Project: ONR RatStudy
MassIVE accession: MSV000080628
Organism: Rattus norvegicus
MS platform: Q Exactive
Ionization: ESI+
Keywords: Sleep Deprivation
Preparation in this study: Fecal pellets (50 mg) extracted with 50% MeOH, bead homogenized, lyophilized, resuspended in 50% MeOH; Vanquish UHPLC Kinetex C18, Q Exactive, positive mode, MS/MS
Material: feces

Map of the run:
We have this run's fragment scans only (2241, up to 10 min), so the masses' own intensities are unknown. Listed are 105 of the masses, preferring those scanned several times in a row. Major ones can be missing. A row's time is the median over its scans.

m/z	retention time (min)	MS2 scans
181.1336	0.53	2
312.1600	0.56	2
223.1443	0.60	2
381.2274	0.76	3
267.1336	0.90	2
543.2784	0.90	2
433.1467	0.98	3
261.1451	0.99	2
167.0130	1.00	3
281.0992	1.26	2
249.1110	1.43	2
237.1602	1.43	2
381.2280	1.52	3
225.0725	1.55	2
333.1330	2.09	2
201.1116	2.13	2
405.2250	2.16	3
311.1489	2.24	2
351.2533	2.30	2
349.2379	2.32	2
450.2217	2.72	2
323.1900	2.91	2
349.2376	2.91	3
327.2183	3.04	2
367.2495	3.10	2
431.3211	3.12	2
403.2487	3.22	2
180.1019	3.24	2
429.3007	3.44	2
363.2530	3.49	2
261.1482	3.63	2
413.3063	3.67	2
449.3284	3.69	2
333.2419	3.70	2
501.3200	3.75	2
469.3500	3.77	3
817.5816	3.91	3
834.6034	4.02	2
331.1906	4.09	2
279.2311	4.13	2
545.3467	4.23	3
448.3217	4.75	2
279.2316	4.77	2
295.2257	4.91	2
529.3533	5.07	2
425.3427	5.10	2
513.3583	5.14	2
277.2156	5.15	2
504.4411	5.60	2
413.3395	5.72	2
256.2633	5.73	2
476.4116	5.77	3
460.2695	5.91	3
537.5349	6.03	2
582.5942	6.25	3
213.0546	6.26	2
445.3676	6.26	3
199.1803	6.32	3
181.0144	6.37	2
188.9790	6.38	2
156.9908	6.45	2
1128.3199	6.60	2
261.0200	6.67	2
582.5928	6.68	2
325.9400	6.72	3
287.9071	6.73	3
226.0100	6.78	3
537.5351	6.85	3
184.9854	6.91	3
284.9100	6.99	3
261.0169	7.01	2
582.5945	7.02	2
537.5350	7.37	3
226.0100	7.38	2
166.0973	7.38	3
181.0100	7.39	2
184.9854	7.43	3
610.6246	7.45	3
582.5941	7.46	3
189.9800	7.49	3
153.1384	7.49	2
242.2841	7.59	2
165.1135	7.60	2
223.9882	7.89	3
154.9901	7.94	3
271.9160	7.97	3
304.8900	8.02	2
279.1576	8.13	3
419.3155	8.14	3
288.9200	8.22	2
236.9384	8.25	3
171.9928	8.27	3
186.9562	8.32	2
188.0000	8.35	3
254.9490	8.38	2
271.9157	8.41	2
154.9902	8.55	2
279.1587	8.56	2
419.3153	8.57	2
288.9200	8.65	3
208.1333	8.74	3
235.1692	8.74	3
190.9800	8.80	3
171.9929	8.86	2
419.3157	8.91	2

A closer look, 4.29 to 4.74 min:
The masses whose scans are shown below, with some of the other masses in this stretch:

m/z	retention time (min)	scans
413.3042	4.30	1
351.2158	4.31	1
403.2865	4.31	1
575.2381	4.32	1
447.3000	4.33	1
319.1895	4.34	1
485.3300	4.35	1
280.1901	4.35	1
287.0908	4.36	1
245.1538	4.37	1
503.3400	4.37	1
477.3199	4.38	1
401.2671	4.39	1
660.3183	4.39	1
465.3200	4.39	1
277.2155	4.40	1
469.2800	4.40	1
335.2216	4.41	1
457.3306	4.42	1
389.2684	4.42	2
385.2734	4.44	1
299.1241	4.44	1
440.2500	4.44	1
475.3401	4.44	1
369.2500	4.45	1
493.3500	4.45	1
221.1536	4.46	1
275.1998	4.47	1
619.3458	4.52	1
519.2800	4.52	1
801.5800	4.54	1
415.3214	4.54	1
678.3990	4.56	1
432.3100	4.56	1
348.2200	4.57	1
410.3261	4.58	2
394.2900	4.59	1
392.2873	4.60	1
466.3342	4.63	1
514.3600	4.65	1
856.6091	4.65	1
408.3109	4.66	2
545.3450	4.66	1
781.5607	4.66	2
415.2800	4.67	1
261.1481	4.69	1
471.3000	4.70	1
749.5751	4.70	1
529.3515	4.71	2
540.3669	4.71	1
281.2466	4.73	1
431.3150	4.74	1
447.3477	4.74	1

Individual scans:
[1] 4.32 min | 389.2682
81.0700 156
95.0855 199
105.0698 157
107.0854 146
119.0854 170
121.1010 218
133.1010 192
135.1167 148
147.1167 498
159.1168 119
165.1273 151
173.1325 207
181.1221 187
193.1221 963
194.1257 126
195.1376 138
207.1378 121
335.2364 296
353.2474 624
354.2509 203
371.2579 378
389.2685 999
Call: Level 3: related to the [M+H-H2O]+ ion of ChenoDeoxyCholic acid, CC(CCC(=O)O)C1CCC2C3C(O)CC4CC(O)CCC4(C)C3CCC12C, with +O -H2 (+13.9793 Da). Ion formula C24H37O4+. Treat the relationship as a lead only.
Peak assignments: m/z 81.0700 C6H9+; m/z 95.0855 C7H11+; m/z 105.0698 C8H9+; m/z 107.0854 C8H11+; m/z 119.0854 C9H11+; m/z 133.1010 C10H13+; m/z 135.1167 C10H15+; m/z 147.1167 C11H15+; m/z 159.1168 C12H15+; m/z 165.1273 C11H17O+; m/z 173.1325 C13H17+; m/z 181.1221 C11H17O2+; m/z 193.1221 C12H17O2+ (C12H20O2 lost); m/z 195.1376 C12H19O2+ (C12H18O2 lost); m/z 207.1378 C13H19O2+ (C11H18O2 lost); m/z 335.2364 C24H31O+ (3 H2O lost); m/z 353.2474 C24H33O2+ (2 H2O lost); m/z 371.2579 C24H35O3+ (H2O lost); m/z 389.2685 C24H37O4+ (precursor)

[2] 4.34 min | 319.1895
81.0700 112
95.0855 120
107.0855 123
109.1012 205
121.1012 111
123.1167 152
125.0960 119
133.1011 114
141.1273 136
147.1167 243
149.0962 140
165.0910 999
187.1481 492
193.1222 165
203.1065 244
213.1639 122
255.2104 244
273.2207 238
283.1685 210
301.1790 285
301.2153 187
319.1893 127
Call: Composition C19H27O4+; not identified further.
Peak assignments: m/z 81.0700 C6H9+; m/z 95.0855 C7H11+; m/z 107.0855 C8H11+; m/z 109.1012 C8H13+; m/z 123.1167 C9H15+ (C10H12O4 lost); m/z 125.0960 C8H13O+ (C11H14O3 lost); m/z 133.1011 C10H13+ (C9H14O4 lost); m/z 141.1273 C9H17O+ (C10H10O3 lost); m/z 147.1167 C11H15+ (C8H12O4 lost); m/z 149.0962 C10H13O+ (C9H14O3 lost); m/z 165.0910 C10H13O2+ (C9H14O2 lost); m/z 187.1481 C14H19+ (C5H8O4 lost); m/z 193.1222 C12H17O2+ (C7H10O2 lost); m/z 203.1065 C13H15O2+ (C6H12O2 lost); m/z 213.1639 C16H21+ (C3H6O4 lost); m/z 283.1685 C19H23O2+ (2 H2O lost); m/z 301.1790 C19H25O3+ (H2O lost); m/z 319.1893 C19H27O4+ (precursor)

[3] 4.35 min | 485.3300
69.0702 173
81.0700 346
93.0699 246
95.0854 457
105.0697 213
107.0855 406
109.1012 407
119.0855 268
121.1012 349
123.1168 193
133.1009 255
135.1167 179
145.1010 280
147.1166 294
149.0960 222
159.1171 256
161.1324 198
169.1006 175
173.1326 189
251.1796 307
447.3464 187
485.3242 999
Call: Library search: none. Tentative formulas, best first: C27H49O5S+, score 0.11; C23H49O10+, score 0.08. Small ions: 173.1326 C13H17+, 169.1006 C13H13+, 161.1324 C12H17+, 159.1171 C12H15+, 147.1166 C11H15+, 145.1010 C11H13+, 135.1167 C10H15+, 133.1009 C10H13+, 123.1168 C9H15+, 119.0855 C9H11+, 109.1012 C8H13+, 107.0855 C8H11+, 105.0697 C8H9+, 95.0854 C7H11+, 93.0699 C7H9+, 81.0700 C6H9+, 69.0702 C5H9+.

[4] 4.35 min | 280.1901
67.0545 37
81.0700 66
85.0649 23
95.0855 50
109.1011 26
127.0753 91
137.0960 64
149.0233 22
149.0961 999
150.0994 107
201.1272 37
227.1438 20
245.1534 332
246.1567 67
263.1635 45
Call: C16H26NO3+; most likely C16H22O3 as [M+NH4]+. No structure assigned.
Peak assignments: m/z 81.0700 C6H9+ (C10H17NO3 lost); m/z 95.0855 C7H11+ (C9H15NO3 lost); m/z 127.0753 C7H11O2+ (C9H15NO lost); m/z 137.0960 C9H13O+ (C7H13NO2 lost); m/z 149.0961 C10H13O+ (C6H13NO2 lost); m/z 245.1534 C16H21O2+ (H2O + NH3 lost); m/z 263.1635 C16H23O3+ (NH3 lost)
Possible structures for C16H22O3 [M+NH4]+ (probability): CC(=CCc1c(O)cc(C)c(C)c1C)CCC(=O)O, p=9%; Cc1cc(C)c2c(c1C)OC(C)(CCC(=O)O)CC2 (in silico), p=7%; other, p=84%

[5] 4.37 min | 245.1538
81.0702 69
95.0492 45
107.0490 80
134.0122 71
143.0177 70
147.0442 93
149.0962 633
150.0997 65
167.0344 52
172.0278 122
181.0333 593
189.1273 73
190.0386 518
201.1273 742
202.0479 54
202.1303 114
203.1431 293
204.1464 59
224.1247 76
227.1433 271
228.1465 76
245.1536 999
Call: Composition C16H21O2+; not identified further. This scan alone may not settle the call.
Peak assignments: m/z 81.0702 C6H9+ (C10H12O2 lost); m/z 95.0492 C6H7O+ (C10H14O lost); m/z 107.0490 C7H7O+ (C9H14O lost); m/z 147.0442 C9H7O2+ (C7H14 lost); m/z 149.0962 C10H13O+ (C6H8O lost); m/z 189.1273 C13H17O+ (C3H4O lost); m/z 201.1273 C14H17O+ (C2H4O lost); m/z 203.1431 C14H19O+ (C2H2O lost); m/z 227.1433 C16H19O+ (H2O lost); m/z 245.1536 C16H21O2+ (precursor)

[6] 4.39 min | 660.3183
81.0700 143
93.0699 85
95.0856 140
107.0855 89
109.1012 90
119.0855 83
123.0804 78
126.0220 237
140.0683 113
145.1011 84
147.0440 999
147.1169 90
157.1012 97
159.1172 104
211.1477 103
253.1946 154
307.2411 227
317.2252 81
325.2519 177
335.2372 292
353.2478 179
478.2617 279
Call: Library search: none. No formula scored well. Small ions: 159.1172 C12H15+, 157.1012 C12H13+, 147.1169 C11H15+, 145.1011 C11H13+, 119.0855 C9H11+, 109.1012 C8H13+, 107.0855 C8H11+, 95.0856 C7H11+, 93.0699 C7H9+, 81.0700 C6H9+.

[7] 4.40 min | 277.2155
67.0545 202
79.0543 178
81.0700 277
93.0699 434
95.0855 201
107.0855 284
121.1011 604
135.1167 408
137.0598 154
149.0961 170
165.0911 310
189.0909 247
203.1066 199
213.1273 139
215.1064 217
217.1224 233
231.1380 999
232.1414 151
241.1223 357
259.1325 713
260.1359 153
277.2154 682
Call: Composition C18H29O2+; not identified further.
Peak assignments: m/z 67.0545 C5H7+; m/z 79.0543 C6H7+ (C12H22O2 lost); m/z 81.0700 C6H9+ (C12H20O2 lost); m/z 93.0699 C7H9+ (C11H20O2 lost); m/z 95.0855 C7H11+ (C11H18O2 lost); m/z 107.0855 C8H11+ (C10H18O2 lost); m/z 135.1167 C10H15+ (C8H14O2 lost); m/z 137.0598 C8H9O2+ (C10H20 lost); m/z 149.0961 C10H13O+ (C8H16O lost); m/z 165.0911 C10H13O2+ (C8H16 lost); m/z 277.2154 C18H29O2+ (precursor)

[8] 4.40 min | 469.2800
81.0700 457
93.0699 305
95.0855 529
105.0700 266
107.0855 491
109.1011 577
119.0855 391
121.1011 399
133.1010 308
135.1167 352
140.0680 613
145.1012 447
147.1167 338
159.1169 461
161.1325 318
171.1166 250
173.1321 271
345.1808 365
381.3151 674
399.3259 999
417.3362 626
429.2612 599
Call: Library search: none. No formula scored well. Small ions: 173.1321 C13H17+, 171.1166 C13H15+, 161.1325 C12H17+, 159.1169 C12H15+, 147.1167 C11H15+, 145.1012 C11H13+, 135.1167 C10H15+, 133.1010 C10H13+, 119.0855 C9H11+, 109.1011 C8H13+, 107.0855 C8H11+, 105.0700 C8H9+, 95.0855 C7H11+, 93.0699 C7H9+, 81.0700 C6H9+.

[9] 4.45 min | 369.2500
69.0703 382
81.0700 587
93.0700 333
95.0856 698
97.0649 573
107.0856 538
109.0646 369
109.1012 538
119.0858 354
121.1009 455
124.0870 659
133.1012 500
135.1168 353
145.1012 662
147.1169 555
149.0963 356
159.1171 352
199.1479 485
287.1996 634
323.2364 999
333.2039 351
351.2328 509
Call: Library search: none. No formula scored well. Small ions: 159.1171 C12H15+, 149.0963 C10H13O+, 147.1169 C11H15+, 145.1012 C11H13+, 135.1168 C10H15+, 133.1012 C10H13+, 119.0858 C9H11+, 109.1012 C8H13+, 107.0856 C8H11+, 95.0856 C7H11+, 93.0700 C7H9+, 81.0700 C6H9+, 69.0703 C5H9+.

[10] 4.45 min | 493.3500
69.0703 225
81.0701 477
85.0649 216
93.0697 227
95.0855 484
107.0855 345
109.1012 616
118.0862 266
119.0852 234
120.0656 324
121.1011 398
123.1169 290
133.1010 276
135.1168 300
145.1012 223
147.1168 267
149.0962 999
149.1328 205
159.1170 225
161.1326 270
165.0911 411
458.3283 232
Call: Ion formula probably C29H49O6+.
Peak assignments: m/z 69.0703 C5H9+; m/z 81.0701 C6H9+; m/z 85.0649 C5H9O+; m/z 93.0697 C7H9+; m/z 95.0855 C7H11+; m/z 107.0855 C8H11+; m/z 109.1012 C8H13+; m/z 119.0852 C9H11+; m/z 123.1169 C9H15+; m/z 133.1010 C10H13+; m/z 135.1168 C10H15+; m/z 145.1012 C11H13+; m/z 147.1168 C11H15+; m/z 149.0962 C10H13O+; m/z 149.1328 C11H17+; m/z 159.1170 C12H15+; m/z 161.1326 C12H17+; m/z 165.0911 C10H13O2+

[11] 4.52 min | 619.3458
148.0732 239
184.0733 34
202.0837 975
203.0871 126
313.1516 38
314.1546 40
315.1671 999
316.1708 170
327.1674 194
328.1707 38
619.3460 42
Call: Likely Stercobilinogen, CCC1C(=O)NC(Cc2[nH]c(Cc3[nH]c(CC4NC(=O)C(C)C4CC)c(C)c3CCC(=O)O)c(CCC(=O)O)c2C)C1C (C33H48N4O6, [M+Na]+).
Peak assignments: m/z 148.0732 C7H11NNaO+; m/z 202.0837 C10H13NNaO2+; m/z 314.1546 C22H20NO+; m/z 619.3460 C33H48N4NaO6+ (precursor)
Possible structures for C33H48N4O6 [M+Na]+ (probability): Stercobilinogen, CCC1C(=O)NC(Cc2[nH]c(Cc3[nH]c(CC4NC(=O)C(C)C4CC)c(C)c3CCC(=O)O)c(CCC(=O)O)c2C)C1C, p=77%; other, p=23%

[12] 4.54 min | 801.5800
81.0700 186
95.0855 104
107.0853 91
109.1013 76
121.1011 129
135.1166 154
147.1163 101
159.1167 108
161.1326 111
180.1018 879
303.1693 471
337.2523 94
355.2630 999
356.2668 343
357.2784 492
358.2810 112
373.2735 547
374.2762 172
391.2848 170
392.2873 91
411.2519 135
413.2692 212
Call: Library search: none. No formula scored well. Small ions: 161.1326 C12H17+, 159.1167 C12H15+, 147.1163 C11H15+, 135.1166 C10H15+, 109.1013 C8H13+, 107.0853 C8H11+, 95.0855 C7H11+, 81.0700 C6H9+.

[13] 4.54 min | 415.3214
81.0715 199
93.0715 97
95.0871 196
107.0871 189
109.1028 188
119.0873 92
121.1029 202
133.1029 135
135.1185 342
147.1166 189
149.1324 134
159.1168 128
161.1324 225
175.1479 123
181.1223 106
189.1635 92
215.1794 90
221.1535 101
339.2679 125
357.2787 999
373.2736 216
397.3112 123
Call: [M+H-2H2O]+ of C27H46O5; a weak lead is CC(CCC(=O)OCCCO)C1CCC2C3CCC4CC(O)CCC4(C)C3CC(O)C12C or something close to it.
Peak assignments: m/z 147.1166 C11H15+; m/z 149.1324 C11H17+; m/z 159.1168 C12H15+; m/z 161.1324 C12H17+; m/z 175.1479 C13H19+; m/z 181.1223 C11H17O2+; m/z 189.1635 C14H21+; m/z 215.1794 C16H23+; m/z 221.1535 C14H21O2+ (C13H22O lost); m/z 339.2679 C24H35O+ (C3H8O2 lost); m/z 357.2787 C24H37O2+ (C3H6O lost); m/z 373.2736 C24H37O3+ (C3H6 lost); m/z 397.3112 C27H41O2+ (H2O lost)
Possible structures (probability): CC(CCC(=O)OCCCO)C1CCC2C3CCC4CC(O)CCC4(C)C3CC(O)C12C as [M+H-2H2O]+, p=19%; CC(CCC(=O)OCCCO)C1CCC2C3C(O)CC4CC(O)CCC4(C)C3CCC12C as [M+H-2H2O]+, p=14%; C=CCOC(=O)CCC(C)C1CCC2C3CCC4CC(O)CCC4(C)C3CC(O)C12C as [M+H-H2O]+, p=7%; COCCOC(=O)CCC(C)C1CCC2C3CCC4CC(O)CCC4(C)C3CC(O)C12C as [M+H-2H2O]+, p=3%; other, p=57%

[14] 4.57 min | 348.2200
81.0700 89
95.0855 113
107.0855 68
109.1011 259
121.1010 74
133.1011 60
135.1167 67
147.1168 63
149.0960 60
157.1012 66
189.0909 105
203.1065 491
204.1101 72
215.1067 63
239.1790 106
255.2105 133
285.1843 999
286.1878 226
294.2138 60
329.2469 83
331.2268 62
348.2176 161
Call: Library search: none. No formula scored well. Small ions: 157.1012 C12H13+, 147.1168 C11H15+, 135.1167 C10H15+, 133.1011 C10H13+, 109.1011 C8H13+, 107.0855 C8H11+, 95.0855 C7H11+, 81.0700 C6H9+.

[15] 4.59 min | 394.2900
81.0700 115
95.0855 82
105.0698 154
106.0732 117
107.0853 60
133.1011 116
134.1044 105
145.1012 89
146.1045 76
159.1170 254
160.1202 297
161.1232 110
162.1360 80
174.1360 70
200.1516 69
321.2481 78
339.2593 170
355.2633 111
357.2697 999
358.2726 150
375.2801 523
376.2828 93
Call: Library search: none. No formula scored well. Small ions: 159.1170 C12H15+, 145.1012 C11H13+, 133.1011 C10H13+, 107.0853 C8H11+, 105.0698 C8H9+, 95.0855 C7H11+, 81.0700 C6H9+.

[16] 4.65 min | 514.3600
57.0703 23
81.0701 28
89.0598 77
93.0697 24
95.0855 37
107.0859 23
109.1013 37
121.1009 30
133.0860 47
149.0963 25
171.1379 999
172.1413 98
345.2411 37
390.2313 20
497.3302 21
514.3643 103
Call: Tentatively CCCCCCCC(=O)OCCOCCOCCOCCOCCOCCOCCOCCO (C24H48O10, [M+NH4]+).
Peak assignments: m/z 89.0598 C4H9O2+; m/z 133.0860 C6H13O3+; m/z 171.1379 C10H19O2+; m/z 514.3643 C24H52NO10+ (precursor)
Possible structures for C24H48O10 [M+NH4]+ (probability): CCCCCCCC(=O)OCCOCCOCCOCCOCCOCCOCCOCCO, p=66%; other, p=34%

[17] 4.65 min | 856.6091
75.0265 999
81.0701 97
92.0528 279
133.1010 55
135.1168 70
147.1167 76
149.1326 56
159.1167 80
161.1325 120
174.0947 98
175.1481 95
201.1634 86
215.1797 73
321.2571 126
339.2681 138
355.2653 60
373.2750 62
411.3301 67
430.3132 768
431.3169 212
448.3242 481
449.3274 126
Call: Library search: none. No formula scored well. Small ions: 161.1325 C12H17+, 159.1167 C12H15+, 149.1326 C11H17+, 147.1167 C11H15+, 135.1168 C10H15+, 133.1010 C10H13+, 81.0701 C6H9+.

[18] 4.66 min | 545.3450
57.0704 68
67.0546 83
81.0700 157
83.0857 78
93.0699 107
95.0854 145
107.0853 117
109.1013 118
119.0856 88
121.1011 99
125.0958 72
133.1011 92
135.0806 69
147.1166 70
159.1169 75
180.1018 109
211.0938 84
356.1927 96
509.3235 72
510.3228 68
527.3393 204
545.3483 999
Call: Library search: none. No formula scored well. Mass differences fit 2 H2O to 509.3235. Small ions: 159.1169 C12H15+, 147.1166 C11H15+, 133.1011 C10H13+, 119.0856 C9H11+, 109.1013 C8H13+, 107.0853 C8H11+, 95.0854 C7H11+, 93.0699 C7H9+, 83.0857 C6H11+, 81.0700 C6H9+, 67.0546 C5H7+, 57.0704 C4H9+.

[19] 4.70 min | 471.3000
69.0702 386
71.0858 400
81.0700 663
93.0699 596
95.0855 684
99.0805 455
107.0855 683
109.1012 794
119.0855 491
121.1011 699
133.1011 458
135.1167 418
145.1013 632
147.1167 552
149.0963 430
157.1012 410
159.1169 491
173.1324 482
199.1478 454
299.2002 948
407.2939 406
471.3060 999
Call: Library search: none. Tentative formulas, best first: C31H39N2O2+, score 0.51. The first would be C31H38N2O2 as [M+H]+. Assuming C31H39N2O2+: fragments: 299.2002 C20H27O2+, 199.1478 C15H19+, 173.1324 C13H17+, 159.1169 C12H15+, 157.1012 C12H13+, 149.0963 C10H13O+, 147.1167 C11H15+, 145.1013 C11H13+, 135.1167 C10H15+, 133.1011 C10H13+, 119.0855 C9H11+, 109.1012 C8H13+, 107.0855 C8H11+, 99.0805 C6H11O+, 95.0855 C7H11+, 93.0699 C7H9+, 81.0700 C6H9+, 71.0858 C5H11+, 69.0702 C5H9+.

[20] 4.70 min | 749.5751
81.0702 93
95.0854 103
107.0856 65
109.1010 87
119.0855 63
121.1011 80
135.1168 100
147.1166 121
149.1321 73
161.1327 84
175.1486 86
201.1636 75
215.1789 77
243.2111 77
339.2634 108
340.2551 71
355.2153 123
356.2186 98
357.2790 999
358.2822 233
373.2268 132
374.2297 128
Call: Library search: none. No formula scored well. Small ions: 161.1327 C12H17+, 149.1321 C11H17+, 147.1166 C11H15+, 135.1168 C10H15+, 119.0855 C9H11+, 109.1010 C8H13+, 107.0856 C8H11+, 95.0854 C7H11+, 81.0702 C6H9+.

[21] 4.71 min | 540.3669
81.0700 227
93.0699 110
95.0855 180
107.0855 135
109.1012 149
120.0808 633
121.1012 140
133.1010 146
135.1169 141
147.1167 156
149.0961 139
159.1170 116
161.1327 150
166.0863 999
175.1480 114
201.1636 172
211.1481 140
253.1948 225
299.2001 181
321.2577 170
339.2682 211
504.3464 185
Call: Ion formula probably C33H50NO5+. This scan alone may not settle the call.
Peak assignments: m/z 81.0700 C6H9+; m/z 93.0699 C7H9+; m/z 95.0855 C7H11+; m/z 107.0855 C8H11+; m/z 109.1012 C8H13+; m/z 120.0808 C8H10N+; m/z 133.1010 C10H13+; m/z 135.1169 C10H15+; m/z 147.1167 C11H15+; m/z 149.0961 C10H13O+; m/z 159.1170 C12H15+; m/z 161.1327 C12H17+; m/z 166.0863 C9H12NO2+; m/z 175.1480 C13H19+; m/z 201.1636 C15H21+; m/z 211.1481 C16H19+; m/z 253.1948 C19H25+; m/z 299.2001 C20H27O2+; m/z 321.2577 C24H33+; m/z 339.2682 C24H35O+; m/z 504.3464 C33H46NO3+ (2 H2O lost)

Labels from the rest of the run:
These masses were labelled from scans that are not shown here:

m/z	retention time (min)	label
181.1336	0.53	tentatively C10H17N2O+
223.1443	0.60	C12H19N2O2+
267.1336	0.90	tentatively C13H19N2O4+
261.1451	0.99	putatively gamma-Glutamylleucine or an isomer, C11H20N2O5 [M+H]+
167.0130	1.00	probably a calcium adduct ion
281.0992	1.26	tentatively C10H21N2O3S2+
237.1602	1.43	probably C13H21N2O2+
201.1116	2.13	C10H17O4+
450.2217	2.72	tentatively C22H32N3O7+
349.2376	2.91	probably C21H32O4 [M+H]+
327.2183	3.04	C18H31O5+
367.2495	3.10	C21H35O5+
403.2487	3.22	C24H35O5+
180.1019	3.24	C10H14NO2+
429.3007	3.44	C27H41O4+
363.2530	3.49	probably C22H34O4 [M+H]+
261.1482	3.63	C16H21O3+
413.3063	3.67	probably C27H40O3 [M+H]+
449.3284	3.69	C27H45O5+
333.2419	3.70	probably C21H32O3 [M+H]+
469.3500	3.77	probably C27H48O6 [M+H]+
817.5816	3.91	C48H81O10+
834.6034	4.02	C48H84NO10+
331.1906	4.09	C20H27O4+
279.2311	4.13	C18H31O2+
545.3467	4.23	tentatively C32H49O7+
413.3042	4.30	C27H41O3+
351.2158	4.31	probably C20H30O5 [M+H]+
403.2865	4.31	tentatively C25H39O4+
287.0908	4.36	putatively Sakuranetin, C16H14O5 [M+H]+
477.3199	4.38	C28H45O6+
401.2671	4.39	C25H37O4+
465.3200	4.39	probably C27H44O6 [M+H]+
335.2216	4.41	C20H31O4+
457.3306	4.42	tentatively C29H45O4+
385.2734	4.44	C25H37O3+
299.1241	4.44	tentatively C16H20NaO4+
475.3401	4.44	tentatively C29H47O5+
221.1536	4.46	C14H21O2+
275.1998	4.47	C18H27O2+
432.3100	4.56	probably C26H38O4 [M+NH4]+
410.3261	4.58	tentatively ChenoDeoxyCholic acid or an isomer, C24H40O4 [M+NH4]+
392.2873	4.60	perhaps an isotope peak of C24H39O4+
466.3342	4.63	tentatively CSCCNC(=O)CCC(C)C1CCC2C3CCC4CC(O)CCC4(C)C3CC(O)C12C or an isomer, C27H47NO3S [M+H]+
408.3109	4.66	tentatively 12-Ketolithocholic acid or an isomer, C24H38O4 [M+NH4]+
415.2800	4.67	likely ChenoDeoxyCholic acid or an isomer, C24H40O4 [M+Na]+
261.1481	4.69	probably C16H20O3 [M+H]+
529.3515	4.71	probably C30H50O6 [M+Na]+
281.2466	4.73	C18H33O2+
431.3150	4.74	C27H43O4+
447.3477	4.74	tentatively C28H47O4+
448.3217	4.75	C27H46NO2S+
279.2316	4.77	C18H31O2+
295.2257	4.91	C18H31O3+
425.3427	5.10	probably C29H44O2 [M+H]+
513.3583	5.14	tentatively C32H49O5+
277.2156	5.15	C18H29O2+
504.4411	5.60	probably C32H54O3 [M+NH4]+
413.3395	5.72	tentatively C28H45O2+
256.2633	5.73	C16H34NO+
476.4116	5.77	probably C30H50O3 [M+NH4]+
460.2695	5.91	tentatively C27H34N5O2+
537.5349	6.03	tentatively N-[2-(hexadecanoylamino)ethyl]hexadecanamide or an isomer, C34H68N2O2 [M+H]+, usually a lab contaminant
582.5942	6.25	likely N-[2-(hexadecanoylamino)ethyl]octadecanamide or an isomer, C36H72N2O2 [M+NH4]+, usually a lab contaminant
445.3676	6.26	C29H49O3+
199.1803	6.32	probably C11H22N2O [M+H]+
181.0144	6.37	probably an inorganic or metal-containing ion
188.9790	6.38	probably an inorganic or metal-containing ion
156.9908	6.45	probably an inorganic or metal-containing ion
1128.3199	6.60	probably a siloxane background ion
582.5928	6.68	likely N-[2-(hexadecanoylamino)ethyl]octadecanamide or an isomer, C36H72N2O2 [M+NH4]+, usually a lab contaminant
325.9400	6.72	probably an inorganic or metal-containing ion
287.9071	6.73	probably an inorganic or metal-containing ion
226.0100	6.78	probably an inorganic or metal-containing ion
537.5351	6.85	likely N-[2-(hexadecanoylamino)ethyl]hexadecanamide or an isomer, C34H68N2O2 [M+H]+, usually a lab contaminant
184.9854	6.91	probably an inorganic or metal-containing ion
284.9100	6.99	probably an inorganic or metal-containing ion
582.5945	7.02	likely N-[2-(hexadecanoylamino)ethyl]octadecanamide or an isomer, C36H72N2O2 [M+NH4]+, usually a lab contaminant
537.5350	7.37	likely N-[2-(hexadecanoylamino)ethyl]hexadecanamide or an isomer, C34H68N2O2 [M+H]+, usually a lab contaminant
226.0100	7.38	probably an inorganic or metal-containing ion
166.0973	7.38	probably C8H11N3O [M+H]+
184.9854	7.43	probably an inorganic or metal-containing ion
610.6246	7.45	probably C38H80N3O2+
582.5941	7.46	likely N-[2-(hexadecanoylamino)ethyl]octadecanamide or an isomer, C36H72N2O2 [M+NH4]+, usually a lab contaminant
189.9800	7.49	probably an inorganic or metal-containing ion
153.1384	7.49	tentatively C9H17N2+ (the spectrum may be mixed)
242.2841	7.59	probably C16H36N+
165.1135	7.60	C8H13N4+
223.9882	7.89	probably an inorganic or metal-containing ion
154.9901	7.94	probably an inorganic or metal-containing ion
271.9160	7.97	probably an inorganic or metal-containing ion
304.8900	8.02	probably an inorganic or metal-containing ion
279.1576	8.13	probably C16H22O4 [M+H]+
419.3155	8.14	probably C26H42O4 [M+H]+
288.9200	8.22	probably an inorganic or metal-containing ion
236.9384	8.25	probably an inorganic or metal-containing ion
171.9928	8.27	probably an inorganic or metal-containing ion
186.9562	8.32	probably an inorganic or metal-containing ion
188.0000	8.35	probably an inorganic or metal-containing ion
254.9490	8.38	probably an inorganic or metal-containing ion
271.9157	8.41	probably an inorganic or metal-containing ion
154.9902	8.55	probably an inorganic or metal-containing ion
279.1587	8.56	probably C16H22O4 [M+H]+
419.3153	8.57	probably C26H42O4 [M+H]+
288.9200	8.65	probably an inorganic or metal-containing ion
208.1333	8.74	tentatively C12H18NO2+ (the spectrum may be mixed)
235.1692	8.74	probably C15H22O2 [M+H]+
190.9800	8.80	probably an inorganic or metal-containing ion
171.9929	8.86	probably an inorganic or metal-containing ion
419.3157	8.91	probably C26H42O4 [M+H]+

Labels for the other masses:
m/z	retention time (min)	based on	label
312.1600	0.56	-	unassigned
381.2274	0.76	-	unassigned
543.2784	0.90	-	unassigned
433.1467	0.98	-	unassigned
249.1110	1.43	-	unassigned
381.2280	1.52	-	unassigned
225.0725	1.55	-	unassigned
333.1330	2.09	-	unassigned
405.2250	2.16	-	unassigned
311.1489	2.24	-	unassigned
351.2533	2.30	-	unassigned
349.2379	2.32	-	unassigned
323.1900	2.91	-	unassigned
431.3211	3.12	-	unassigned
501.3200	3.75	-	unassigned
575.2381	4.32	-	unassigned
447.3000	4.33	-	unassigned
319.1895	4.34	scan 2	C19H27O4+
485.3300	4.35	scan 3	unassigned
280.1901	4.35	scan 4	probably C16H22O3 [M+NH4]+
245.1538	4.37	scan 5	probably C16H21O2+
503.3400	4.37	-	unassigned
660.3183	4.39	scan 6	unassigned
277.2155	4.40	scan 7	C18H29O2+
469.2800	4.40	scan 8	unassigned
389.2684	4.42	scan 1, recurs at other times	C24H37O4+ (perhaps background, or a peak's tail)
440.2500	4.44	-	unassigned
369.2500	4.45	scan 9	unassigned
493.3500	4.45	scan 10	tentatively C29H49O6+
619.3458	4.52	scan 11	likely Stercobilinogen, C33H48N4O6 [M+Na]+
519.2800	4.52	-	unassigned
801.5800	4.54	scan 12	unassigned
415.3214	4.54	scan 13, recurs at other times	tentatively CC(CCC(=O)OCCCO)C1CCC2C3CCC4CC(O)CCC4(C)C3CC(O)C12C or an isomer, C27H46O5 [M+H-2H2O]+ (perhaps background, or a peak's tail)
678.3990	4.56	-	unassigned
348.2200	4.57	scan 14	unassigned
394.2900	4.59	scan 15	unassigned
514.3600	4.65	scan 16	tentatively CCCCCCCC(=O)OCCOCCOCCOCCOCCOCCOCCOCCO, C24H48O10 [M+NH4]+, usually a lab contaminant
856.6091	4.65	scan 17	unassigned
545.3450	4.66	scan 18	unassigned
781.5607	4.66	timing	probably [2M+H]+ of the molecule that gives 408.3109 (tentatively 12-Ketolithocholic acid or an isomer)
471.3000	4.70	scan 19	unassigned
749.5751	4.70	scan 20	unassigned
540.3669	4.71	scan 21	tentatively C33H50NO5+
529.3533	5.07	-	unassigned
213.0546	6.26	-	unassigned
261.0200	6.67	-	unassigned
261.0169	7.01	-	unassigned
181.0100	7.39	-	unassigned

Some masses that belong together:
- At 4.66 min, 2 masses probably come from one molecule, tentatively 12-Ketolithocholic acid or an isomer (C24H38O4): 408.3109 [M+NH4]+ and 781.5607 [2M+H]+.